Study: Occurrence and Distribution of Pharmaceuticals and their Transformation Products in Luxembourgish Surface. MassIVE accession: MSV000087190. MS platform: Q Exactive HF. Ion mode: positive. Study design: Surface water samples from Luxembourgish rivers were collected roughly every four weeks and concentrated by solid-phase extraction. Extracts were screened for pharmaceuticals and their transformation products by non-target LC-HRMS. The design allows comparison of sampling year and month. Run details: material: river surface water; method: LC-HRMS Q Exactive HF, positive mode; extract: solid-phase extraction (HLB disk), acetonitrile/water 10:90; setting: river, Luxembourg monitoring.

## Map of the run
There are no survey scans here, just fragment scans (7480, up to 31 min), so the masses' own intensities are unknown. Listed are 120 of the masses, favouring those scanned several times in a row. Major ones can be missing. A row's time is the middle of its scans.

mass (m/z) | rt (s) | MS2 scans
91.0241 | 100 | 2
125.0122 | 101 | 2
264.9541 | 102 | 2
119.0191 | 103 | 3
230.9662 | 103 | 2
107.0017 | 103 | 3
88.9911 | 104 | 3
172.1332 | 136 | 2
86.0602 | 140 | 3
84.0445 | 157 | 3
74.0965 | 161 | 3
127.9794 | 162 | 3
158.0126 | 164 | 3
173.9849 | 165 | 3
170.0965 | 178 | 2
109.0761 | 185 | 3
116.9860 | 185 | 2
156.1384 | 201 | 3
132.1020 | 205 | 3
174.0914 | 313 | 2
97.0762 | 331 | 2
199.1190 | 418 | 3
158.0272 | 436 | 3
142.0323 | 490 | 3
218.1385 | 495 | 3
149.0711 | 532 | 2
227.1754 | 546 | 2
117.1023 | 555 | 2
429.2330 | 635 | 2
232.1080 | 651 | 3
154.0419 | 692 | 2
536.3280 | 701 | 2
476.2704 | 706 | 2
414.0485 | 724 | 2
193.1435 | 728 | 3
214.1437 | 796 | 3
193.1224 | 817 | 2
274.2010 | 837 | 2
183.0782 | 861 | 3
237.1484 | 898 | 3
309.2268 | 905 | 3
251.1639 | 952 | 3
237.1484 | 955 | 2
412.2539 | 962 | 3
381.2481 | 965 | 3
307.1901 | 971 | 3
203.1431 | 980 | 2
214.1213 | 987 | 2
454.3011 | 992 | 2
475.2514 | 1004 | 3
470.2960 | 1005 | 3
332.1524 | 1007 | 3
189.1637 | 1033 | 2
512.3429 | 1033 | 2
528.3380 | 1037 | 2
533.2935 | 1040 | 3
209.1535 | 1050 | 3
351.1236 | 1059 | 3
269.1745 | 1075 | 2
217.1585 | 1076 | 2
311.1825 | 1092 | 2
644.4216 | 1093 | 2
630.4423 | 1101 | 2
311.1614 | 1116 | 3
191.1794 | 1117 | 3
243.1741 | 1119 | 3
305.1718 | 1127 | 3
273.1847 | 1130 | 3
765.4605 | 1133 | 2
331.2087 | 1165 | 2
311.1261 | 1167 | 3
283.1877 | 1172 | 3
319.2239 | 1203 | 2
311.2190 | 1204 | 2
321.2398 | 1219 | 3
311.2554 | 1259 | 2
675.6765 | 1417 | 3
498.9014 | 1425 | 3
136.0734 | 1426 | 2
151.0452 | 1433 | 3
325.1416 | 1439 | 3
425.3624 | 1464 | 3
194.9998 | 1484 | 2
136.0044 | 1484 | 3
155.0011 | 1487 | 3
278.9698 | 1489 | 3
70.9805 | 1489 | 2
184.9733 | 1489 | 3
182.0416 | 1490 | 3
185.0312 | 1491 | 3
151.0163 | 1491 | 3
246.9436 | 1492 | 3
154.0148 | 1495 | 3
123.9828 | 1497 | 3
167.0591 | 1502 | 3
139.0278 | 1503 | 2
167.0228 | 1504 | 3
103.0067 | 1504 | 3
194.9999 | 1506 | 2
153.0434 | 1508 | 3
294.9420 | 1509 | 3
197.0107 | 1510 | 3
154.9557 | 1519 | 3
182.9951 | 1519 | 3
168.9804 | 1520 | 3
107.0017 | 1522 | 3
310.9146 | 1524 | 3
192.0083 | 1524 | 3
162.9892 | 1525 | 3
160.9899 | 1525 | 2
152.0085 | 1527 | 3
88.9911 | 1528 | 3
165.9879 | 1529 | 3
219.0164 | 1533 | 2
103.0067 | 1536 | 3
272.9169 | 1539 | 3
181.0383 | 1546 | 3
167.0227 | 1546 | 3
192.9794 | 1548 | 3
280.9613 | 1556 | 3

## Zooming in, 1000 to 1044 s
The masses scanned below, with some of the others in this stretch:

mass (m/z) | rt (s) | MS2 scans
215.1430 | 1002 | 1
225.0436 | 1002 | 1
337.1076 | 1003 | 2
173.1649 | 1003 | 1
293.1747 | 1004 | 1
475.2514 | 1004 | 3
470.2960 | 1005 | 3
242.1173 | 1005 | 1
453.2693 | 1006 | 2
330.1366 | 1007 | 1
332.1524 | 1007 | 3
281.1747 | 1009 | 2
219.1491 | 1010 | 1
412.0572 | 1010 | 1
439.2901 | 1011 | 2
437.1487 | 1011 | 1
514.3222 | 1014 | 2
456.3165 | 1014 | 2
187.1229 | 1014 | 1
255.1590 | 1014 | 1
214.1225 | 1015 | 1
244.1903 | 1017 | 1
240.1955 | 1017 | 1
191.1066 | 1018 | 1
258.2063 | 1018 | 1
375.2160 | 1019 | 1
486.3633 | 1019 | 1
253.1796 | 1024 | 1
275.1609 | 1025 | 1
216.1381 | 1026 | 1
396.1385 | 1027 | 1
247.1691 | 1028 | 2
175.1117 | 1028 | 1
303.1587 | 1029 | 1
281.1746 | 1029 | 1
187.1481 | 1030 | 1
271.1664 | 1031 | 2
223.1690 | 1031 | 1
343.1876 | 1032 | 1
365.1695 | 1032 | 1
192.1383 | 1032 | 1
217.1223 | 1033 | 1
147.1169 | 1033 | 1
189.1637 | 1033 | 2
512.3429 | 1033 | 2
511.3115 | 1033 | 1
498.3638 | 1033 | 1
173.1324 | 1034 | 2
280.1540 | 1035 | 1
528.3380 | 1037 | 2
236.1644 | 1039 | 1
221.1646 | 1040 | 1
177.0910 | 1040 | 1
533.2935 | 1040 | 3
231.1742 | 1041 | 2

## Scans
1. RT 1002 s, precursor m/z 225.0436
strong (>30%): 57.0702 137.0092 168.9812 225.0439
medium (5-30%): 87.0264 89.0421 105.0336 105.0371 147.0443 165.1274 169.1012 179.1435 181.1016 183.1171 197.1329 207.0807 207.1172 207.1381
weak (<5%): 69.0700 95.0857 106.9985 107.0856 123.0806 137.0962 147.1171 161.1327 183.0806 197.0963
Tentative composition C8H17OS3+. Confidence 0.51.
Assigned peaks:
m/z 57.0702 C4H9+
m/z 69.0700 C5H9+
m/z 87.0264 C4H7S+
m/z 89.0421 C4H9S+
m/z 95.0857 C7H11+
m/z 105.0371 C4H9OS+
m/z 106.9985 C3H7S2+
m/z 107.0856 C8H11+
m/z 123.0806 C8H11O+
m/z 137.0092 C4H9OS2+ loss of C4H8S
m/z 168.9812 C4H9OS3+ loss of C4H8
m/z 225.0439 precursor
Chance of each structure for C8H16OS3 [M+H]+:
7% CC1(C)CS(=O)CC(C)(C)SS1 (in silico)
5% Foetisulfide A, CCC(C)SSCC=C[S+](C)[O-]
88% not listed

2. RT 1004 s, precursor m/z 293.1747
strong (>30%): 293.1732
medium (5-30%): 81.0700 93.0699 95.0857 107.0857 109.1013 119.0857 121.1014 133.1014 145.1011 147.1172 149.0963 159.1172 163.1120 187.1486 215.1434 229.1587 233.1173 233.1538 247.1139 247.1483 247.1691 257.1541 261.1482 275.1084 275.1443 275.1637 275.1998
Mass differences fit H2O to 275.1637, 2 H2O to 257.1541, CH2O2 to 247.1691, CH2O2 + H2O to 229.1587. Fragments with one fitting formula: 163.1120 C11H15O+, 159.1172 C12H15+, 149.0963 C10H13O+, 147.1172 C11H15+, 145.1011 C11H13+, 133.1014 C10H13+, 121.1014 C9H13+, 119.0857 C9H11+, 109.1013 C8H13+, 107.0857 C8H11+, 95.0857 C7H11+, 93.0699 C7H9+, 81.0700 C6H9+.

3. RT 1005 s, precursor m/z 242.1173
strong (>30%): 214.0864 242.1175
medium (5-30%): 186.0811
Tentative composition C15H16NO2+. Confidence 0.54.
Assigned peaks:
m/z 214.0864 C13H12NO2+ loss of C2H4
m/z 242.1175 precursor

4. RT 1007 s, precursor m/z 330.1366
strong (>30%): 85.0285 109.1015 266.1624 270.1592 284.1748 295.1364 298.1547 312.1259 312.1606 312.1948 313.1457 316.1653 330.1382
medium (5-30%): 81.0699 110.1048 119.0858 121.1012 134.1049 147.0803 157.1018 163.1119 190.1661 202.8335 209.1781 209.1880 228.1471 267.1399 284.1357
Mass differences fit H2O to 312.1259. Fragments with one fitting formula: 163.1119 C11H15O+, 157.1018 C12H13+, 121.1012 C9H13+, 119.0858 C9H11+, 109.1015 C8H13+, 85.0285 C4H5O2+, 81.0699 C6H9+.

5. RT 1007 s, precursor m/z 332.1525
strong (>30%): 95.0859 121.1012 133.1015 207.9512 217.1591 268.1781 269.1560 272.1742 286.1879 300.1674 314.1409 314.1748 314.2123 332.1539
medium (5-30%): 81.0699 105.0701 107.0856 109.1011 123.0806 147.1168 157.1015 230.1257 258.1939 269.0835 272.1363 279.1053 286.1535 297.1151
Tentative composition C15H26NO5S+. This scan alone may not settle the call.

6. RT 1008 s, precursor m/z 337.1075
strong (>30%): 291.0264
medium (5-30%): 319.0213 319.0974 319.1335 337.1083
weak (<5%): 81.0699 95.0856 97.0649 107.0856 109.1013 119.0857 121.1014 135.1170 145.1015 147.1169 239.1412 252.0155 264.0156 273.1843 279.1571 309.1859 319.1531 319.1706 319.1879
Tentative composition C20H17O5+. The call may need more than this one scan. Much of the strong signal is not assigned to this ion.

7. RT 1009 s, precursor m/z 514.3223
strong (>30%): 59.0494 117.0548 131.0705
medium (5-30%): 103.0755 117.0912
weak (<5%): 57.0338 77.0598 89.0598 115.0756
C23H48NO11+; most likely C23H44O11 as [M+NH4]+. No structure assigned. Confidence 0.90.
Assigned peaks:
m/z 59.0494 C3H7O+
m/z 103.0755 C5H11O2+
m/z 117.0548 C5H9O3+
m/z 117.0912 C6H13O2+
m/z 131.0705 C6H11O3+

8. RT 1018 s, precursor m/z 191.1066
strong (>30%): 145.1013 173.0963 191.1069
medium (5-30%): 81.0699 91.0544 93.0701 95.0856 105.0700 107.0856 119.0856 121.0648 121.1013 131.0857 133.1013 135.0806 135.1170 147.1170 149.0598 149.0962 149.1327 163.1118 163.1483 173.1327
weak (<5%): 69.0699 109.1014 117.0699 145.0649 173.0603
C12H15O2+; most likely C12H14O2 as [M+H]+. No structure assigned. Confidence 0.75.
Assigned peaks:
m/z 69.0699 C5H9+
m/z 81.0699 C6H9+
m/z 91.0544 C7H7+
m/z 93.0701 C7H9+ loss of C5H6O2
m/z 95.0856 C7H11+ loss of C5H4O2
m/z 105.0700 C8H9+ loss of C4H6O2
m/z 107.0856 C8H11+ loss of C4H4O2
m/z 109.1014 C8H13+ loss of C4H2O2
m/z 117.0699 C9H9+ loss of C3H6O2
m/z 119.0856 C9H11+ loss of C3H4O2
m/z 121.0648 C8H9O+ loss of C4H6O
m/z 121.1013 C9H13+ loss of C3H2O2
m/z 131.0857 C10H11+ loss of C2H4O2
m/z 133.1013 C10H13+ loss of C2H2O2
m/z 135.0806 C9H11O+ loss of C3H4O
m/z 135.1170 C10H15+ loss of C2O2
m/z 145.0649 C10H9O+ loss of C2H6O
m/z 145.1013 C11H13+ loss of CH2O2
m/z 147.1170 C11H15+ loss of CO2
m/z 149.0598 C9H9O2+ loss of C3H6
m/z 149.0962 C10H13O+ loss of C2H2O
m/z 163.1118 C11H15O+ loss of CO
m/z 173.0963 C12H13O+ loss of H2O
m/z 191.1069 precursor
Chance of each structure for C12H14O2 [M+H]+:
36% Ligustilide, CCCC=C1OC(=O)C2=C1CCC=C2
64% not listed

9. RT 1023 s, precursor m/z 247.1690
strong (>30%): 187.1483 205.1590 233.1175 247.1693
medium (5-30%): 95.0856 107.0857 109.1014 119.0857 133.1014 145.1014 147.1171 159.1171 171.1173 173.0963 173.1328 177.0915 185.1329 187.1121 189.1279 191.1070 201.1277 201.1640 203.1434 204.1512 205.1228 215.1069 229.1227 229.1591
The ion is C16H23O2+. Confidence 0.99.
Assigned peaks:
m/z 95.0856 C7H11+
m/z 107.0857 C8H11+
m/z 109.1014 C8H13+
m/z 119.0857 C9H11+
m/z 133.1014 C10H13+
m/z 145.1014 C11H13+
m/z 147.1171 C11H15+
m/z 159.1171 C12H15+ loss of C4H8O2
m/z 171.1173 C13H15+ loss of C3H8O2
m/z 173.0963 C12H13O+ loss of C4H10O
m/z 173.1328 C13H17+ loss of C3H6O2
m/z 177.0915 C11H13O2+ loss of C5H10
m/z 185.1329 C14H17+ loss of C2H6O2
m/z 187.1121 C13H15O+ loss of C3H8O
m/z 187.1483 C14H19+ loss of C2H4O2
m/z 189.1279 C13H17O+ loss of C3H6O
m/z 191.1070 C12H15O2+ loss of C4H8
m/z 201.1277 C14H17O+ loss of C2H6O
m/z 201.1640 C15H21+ loss of CH2O2
m/z 203.1434 C14H19O+ loss of C2H4O
m/z 204.1512 C14H20O+•
m/z 205.1228 C13H17O2+ loss of C3H6
m/z 205.1590 C14H21O+ loss of C2H2O
m/z 229.1591 C16H21O+ loss of H2O
m/z 247.1693 precursor

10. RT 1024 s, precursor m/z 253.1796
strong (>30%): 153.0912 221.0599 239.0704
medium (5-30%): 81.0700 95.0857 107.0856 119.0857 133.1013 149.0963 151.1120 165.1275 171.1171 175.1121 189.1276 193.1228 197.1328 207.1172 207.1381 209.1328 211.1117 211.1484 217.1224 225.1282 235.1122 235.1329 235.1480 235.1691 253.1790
Tentative composition C15H25O3+.

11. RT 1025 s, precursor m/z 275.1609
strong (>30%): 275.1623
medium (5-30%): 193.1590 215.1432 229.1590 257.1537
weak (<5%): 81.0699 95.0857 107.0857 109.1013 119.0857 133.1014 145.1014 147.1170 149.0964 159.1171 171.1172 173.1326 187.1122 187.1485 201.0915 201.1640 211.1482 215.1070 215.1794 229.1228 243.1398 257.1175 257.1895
Fragments with one fitting formula: 149.0964 C10H13O+, 147.1170 C11H15+, 133.1014 C10H13+, 119.0857 C9H11+, 109.1013 C8H13+, 107.0857 C8H11+, 95.0857 C7H11+, 81.0699 C6H9+.

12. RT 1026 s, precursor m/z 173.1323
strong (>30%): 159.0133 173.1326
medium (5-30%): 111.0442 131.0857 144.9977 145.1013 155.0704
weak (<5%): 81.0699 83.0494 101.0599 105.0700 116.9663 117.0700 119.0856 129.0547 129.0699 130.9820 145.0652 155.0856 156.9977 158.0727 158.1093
Tentative composition C13H17+.

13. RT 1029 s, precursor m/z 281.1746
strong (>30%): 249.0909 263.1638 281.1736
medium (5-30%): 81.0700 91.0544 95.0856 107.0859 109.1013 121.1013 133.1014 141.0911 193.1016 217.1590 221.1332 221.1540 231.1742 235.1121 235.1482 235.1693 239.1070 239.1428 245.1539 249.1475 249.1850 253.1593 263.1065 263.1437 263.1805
Tentative composition C16H25O4+. Confidence 0.86.
Assigned peaks:
m/z 81.0700 C6H9+
m/z 91.0544 C7H7+
m/z 95.0856 C7H11+
m/z 107.0859 C8H11+
m/z 109.1013 C8H13+
m/z 121.1013 C9H13+
m/z 133.1014 C10H13+
m/z 141.0911 C8H13O2+
m/z 193.1016 C15H13+
m/z 217.1590 C15H21O+ loss of CH2O2 + H2O
m/z 221.1540 C14H21O2+ loss of C2H4O2
m/z 235.1693 C15H23O2+ loss of CH2O2
m/z 245.1539 C16H21O2+ loss of 2 H2O
m/z 263.1638 C16H23O3+ loss of H2O
m/z 281.1736 precursor

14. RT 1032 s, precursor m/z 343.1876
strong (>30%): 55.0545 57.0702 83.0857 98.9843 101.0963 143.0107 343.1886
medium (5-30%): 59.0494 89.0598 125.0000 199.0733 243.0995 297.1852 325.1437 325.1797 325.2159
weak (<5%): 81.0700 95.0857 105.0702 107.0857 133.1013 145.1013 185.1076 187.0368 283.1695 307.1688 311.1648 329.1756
C14H32O7P+; most likely C14H31O7P as [M+H]+. No structure assigned. Confidence 0.94. Likely class: Organic phosphoric acids and derivatives.
Assigned peaks:
m/z 55.0545 C4H7+
m/z 57.0702 C4H9+
m/z 59.0494 C3H7O+
m/z 83.0857 C6H11+
m/z 89.0598 C4H9O2+
m/z 98.9843 H4O4P+
m/z 101.0963 C6H13O+
m/z 107.0857 C8H11+
m/z 125.0000 C2H6O4P+
m/z 143.0107 C2H8O5P+
m/z 199.0733 C6H16O5P+
m/z 243.0995 C8H20O6P+
m/z 325.1797 C14H30O6P+ loss of H2O
m/z 343.1886 precursor

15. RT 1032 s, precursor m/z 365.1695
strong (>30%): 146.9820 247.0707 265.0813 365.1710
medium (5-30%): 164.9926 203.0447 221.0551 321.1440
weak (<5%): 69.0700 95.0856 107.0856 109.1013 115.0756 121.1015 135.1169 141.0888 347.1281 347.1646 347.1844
Elutes with scan 14, and the two masses fit one molecule, C14H31O7P, as [M+H]+ there and [M+Na]+ here. [M+Na]+ of C14H31O7P, probably bis(2-butoxyethyl) 2-hydroxyethyl phosphate, CCCCOCCOP(=O)(OCCO)OCCOCCCC. Confidence 0.73. Likely class: Organic phosphoric acids and derivatives.
Assigned peaks:
m/z 69.0700 C5H9+
m/z 141.0888 C6H14NaO2+
m/z 146.9820 C2H5NaO4P+
m/z 164.9926 C2H7NaO5P+
m/z 203.0447 C6H13NaO4P+
m/z 221.0551 C6H15NaO5P+
m/z 247.0707 C8H17NaO5P+
m/z 265.0813 C8H19NaO6P+
m/z 321.1440 C12H27NaO6P+ loss of C2H4O
m/z 365.1710 precursor
Chance of each structure for C14H31O7P [M+Na]+:
73% bis(2-butoxyethyl) 2-hydroxyethyl phosphate, CCCCOCCOP(=O)(OCCO)OCCOCCCC
27% not listed

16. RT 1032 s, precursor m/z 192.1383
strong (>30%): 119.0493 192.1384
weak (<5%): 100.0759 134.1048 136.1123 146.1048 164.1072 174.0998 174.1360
The ion is C12H18NO+. Confidence 1.00. Likely class: Benzene and substituted derivatives.
Assigned peaks:
m/z 100.0759 C5H10NO+ loss of C7H8
m/z 119.0493 C8H7O+ loss of C4H11N
m/z 136.1123 C9H14N+ loss of C3H4O
m/z 192.1384 precursor

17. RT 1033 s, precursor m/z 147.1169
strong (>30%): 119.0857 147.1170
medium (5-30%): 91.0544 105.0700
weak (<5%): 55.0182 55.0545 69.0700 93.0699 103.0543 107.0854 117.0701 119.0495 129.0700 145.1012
The ion is C11H15+. Confidence 1.00.
Assigned peaks:
m/z 91.0544 C7H7+ loss of C4H8
m/z 105.0700 C8H9+ loss of C3H6
m/z 107.0854 C8H11+ loss of C3H4
m/z 117.0701 C9H9+ loss of C2H6
m/z 119.0857 C9H11+ loss of C2H4
m/z 147.1170 precursor

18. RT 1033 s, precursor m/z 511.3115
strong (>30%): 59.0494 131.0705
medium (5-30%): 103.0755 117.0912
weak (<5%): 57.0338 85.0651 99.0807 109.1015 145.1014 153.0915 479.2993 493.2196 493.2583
The ion is C24H47O11+. Confidence 0.98.
Assigned peaks:
m/z 59.0494 C3H7O+
m/z 103.0755 C5H11O2+
m/z 117.0912 C6H13O2+
m/z 131.0705 C6H11O3+

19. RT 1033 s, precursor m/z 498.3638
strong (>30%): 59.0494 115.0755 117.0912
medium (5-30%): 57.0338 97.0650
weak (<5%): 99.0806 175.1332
C24H52NO9+; most likely C24H48O9 as [M+NH4]+. No structure assigned. Confidence 0.88. Likely class: Organooxygen compounds.
Assigned peaks:
m/z 57.0338 C3H5O+
m/z 59.0494 C3H7O+
m/z 97.0650 C6H9O+
m/z 115.0755 C6H11O2+
m/z 117.0912 C6H13O2+
m/z 175.1332 C9H19O3+

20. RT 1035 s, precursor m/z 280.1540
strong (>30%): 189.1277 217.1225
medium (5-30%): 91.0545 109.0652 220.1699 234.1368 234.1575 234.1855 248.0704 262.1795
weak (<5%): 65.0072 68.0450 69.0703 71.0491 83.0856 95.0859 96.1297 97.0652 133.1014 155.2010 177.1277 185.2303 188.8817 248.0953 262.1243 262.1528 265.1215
Tentative composition C15H22NO4+. Confidence 0.65.
Assigned peaks:
m/z 91.0545 C7H7+
m/z 109.0652 C7H9O+
m/z 189.1277 C13H17O+ loss of C2H5NO3
m/z 217.1225 C14H17O2+ loss of CH5NO2

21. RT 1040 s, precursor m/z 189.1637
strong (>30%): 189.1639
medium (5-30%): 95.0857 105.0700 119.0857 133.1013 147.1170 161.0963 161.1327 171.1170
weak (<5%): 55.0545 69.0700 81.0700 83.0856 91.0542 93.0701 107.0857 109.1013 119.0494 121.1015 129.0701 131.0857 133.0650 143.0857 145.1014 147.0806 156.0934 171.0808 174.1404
The ion is C14H21+. Confidence 1.00.
Assigned peaks:
m/z 55.0545 C4H7+
m/z 69.0700 C5H9+
m/z 81.0700 C6H9+
m/z 83.0856 C6H11+
m/z 91.0542 C7H7+ loss of C7H14
m/z 93.0701 C7H9+ loss of C7H12
m/z 95.0857 C7H11+ loss of C7H10
m/z 105.0700 C8H9+ loss of C6H12
m/z 107.0857 C8H11+ loss of C6H10
m/z 109.1013 C8H13+ loss of C6H8
m/z 119.0857 C9H11+ loss of C5H10
m/z 121.1015 C9H13+ loss of C5H8
m/z 131.0857 C10H11+ loss of C4H10
m/z 133.1013 C10H13+ loss of C4H8
m/z 145.1014 C11H13+ loss of C3H8
m/z 147.1170 C11H15+ loss of C3H6
m/z 161.1327 C12H17+ loss of C2H4
m/z 174.1404 C13H18+•
m/z 189.1639 precursor

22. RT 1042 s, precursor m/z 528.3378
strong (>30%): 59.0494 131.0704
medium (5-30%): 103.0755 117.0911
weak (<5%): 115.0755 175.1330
C24H50NO11+; most likely C24H46O11 as [M+NH4]+. No structure assigned. Confidence 0.88.
Assigned peaks:
m/z 59.0494 C3H7O+
m/z 103.0755 C5H11O2+
m/z 117.0911 C6H13O2+
m/z 131.0704 C6H11O3+

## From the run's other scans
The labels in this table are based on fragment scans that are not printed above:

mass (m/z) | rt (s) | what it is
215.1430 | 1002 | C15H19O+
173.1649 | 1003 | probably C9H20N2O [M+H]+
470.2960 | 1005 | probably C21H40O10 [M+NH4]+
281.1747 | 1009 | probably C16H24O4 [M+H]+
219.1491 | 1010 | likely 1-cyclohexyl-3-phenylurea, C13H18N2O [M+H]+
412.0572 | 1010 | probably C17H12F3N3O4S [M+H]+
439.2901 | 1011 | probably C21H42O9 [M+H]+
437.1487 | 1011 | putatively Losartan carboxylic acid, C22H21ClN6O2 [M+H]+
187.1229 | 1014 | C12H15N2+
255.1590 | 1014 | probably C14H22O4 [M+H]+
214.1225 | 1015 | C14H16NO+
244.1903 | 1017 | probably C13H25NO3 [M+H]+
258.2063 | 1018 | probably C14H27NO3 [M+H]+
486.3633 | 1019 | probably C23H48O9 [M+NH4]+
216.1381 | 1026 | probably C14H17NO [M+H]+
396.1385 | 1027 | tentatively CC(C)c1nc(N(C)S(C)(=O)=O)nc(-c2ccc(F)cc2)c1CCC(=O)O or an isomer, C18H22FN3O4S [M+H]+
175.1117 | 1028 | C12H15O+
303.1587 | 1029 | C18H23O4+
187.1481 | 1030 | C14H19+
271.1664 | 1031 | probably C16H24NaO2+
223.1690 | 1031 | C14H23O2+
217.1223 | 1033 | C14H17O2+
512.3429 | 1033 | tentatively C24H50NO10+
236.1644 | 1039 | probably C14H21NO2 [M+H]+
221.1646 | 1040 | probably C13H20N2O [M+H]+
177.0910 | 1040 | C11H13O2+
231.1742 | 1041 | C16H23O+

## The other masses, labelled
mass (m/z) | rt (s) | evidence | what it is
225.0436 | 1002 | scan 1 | tentatively C8H17OS3+
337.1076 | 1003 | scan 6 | tentatively C20H17O5+ (the spectrum may be mixed)
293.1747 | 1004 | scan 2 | no label
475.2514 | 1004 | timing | probably [M+Na]+ of the molecule that gives 470.2960 (C21H40O10)
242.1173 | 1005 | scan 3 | tentatively C15H16NO2+
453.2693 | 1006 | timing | probably [M+H]+ of the molecule that gives 470.2960 (C21H40O10)
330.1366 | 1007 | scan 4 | no label
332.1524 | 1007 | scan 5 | tentatively C15H26NO5S+
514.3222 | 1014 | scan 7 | probably C23H44O11 [M+NH4]+
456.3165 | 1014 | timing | probably [M+NH4]+ of the molecule that gives 439.2901 (C21H42O9)
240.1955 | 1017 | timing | probably [M+H-H2O]+ of the molecule that gives 258.2063 (C14H27NO3)
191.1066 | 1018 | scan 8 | probably C12H14O2 [M+H]+
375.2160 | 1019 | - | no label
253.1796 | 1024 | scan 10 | tentatively C15H25O3+
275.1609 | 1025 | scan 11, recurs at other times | no label (perhaps background, or a peak's tail)
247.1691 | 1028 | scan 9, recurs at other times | C16H23O2+ (perhaps background, or a peak's tail)
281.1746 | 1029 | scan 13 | tentatively C16H25O4+
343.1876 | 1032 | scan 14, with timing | probably [M+H]+ of the molecule that gives 365.1695 (likely bis(2-butoxyethyl) 2-hydroxyethyl phosphate), usually a lab contaminant
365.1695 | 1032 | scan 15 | likely bis(2-butoxyethyl) 2-hydroxyethyl phosphate, C14H31O7P [M+Na]+, usually a lab contaminant
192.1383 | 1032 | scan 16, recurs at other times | C12H18NO+ (perhaps background, or a peak's tail)
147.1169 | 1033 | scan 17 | C11H15+
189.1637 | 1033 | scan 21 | C14H21+
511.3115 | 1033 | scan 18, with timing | probably [M+H]+ of the molecule that gives 528.3380 (C24H46O11)
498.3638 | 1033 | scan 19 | probably C24H48O9 [M+NH4]+
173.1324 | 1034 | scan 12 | tentatively C13H17+
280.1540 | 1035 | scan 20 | tentatively C15H22NO4+
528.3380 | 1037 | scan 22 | probably C24H46O11 [M+NH4]+
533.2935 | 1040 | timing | probably [M+Na]+ of the molecule that gives 528.3380 (C24H46O11)

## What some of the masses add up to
- At 1005 s, 3 masses probably come from one molecule, C21H40O10: 470.2960 [M+NH4]+, 453.2693 [M+H]+ and 475.2514 [M+Na]+.
- At 1011 s, 2 masses probably come from one molecule, C21H42O9: 439.2901 [M+H]+ and 456.3165 [M+NH4]+.
- At 1018 s, 2 masses probably come from one molecule, C14H27NO3: 258.2063 [M+H]+ and 240.1955 [M+H-H2O]+.
- At 1032 s, 2 masses probably come from one molecule, likely bis(2-butoxyethyl) 2-hydroxyethyl phosphate (C14H31O7P), usually a lab contaminant: 365.1695 [M+Na]+ and 343.1876 [M+H]+.
- At 1037 s, 3 masses probably come from one molecule, C24H46O11: 528.3380 [M+NH4]+, 511.3115 [M+H]+ and 533.2935 [M+Na]+.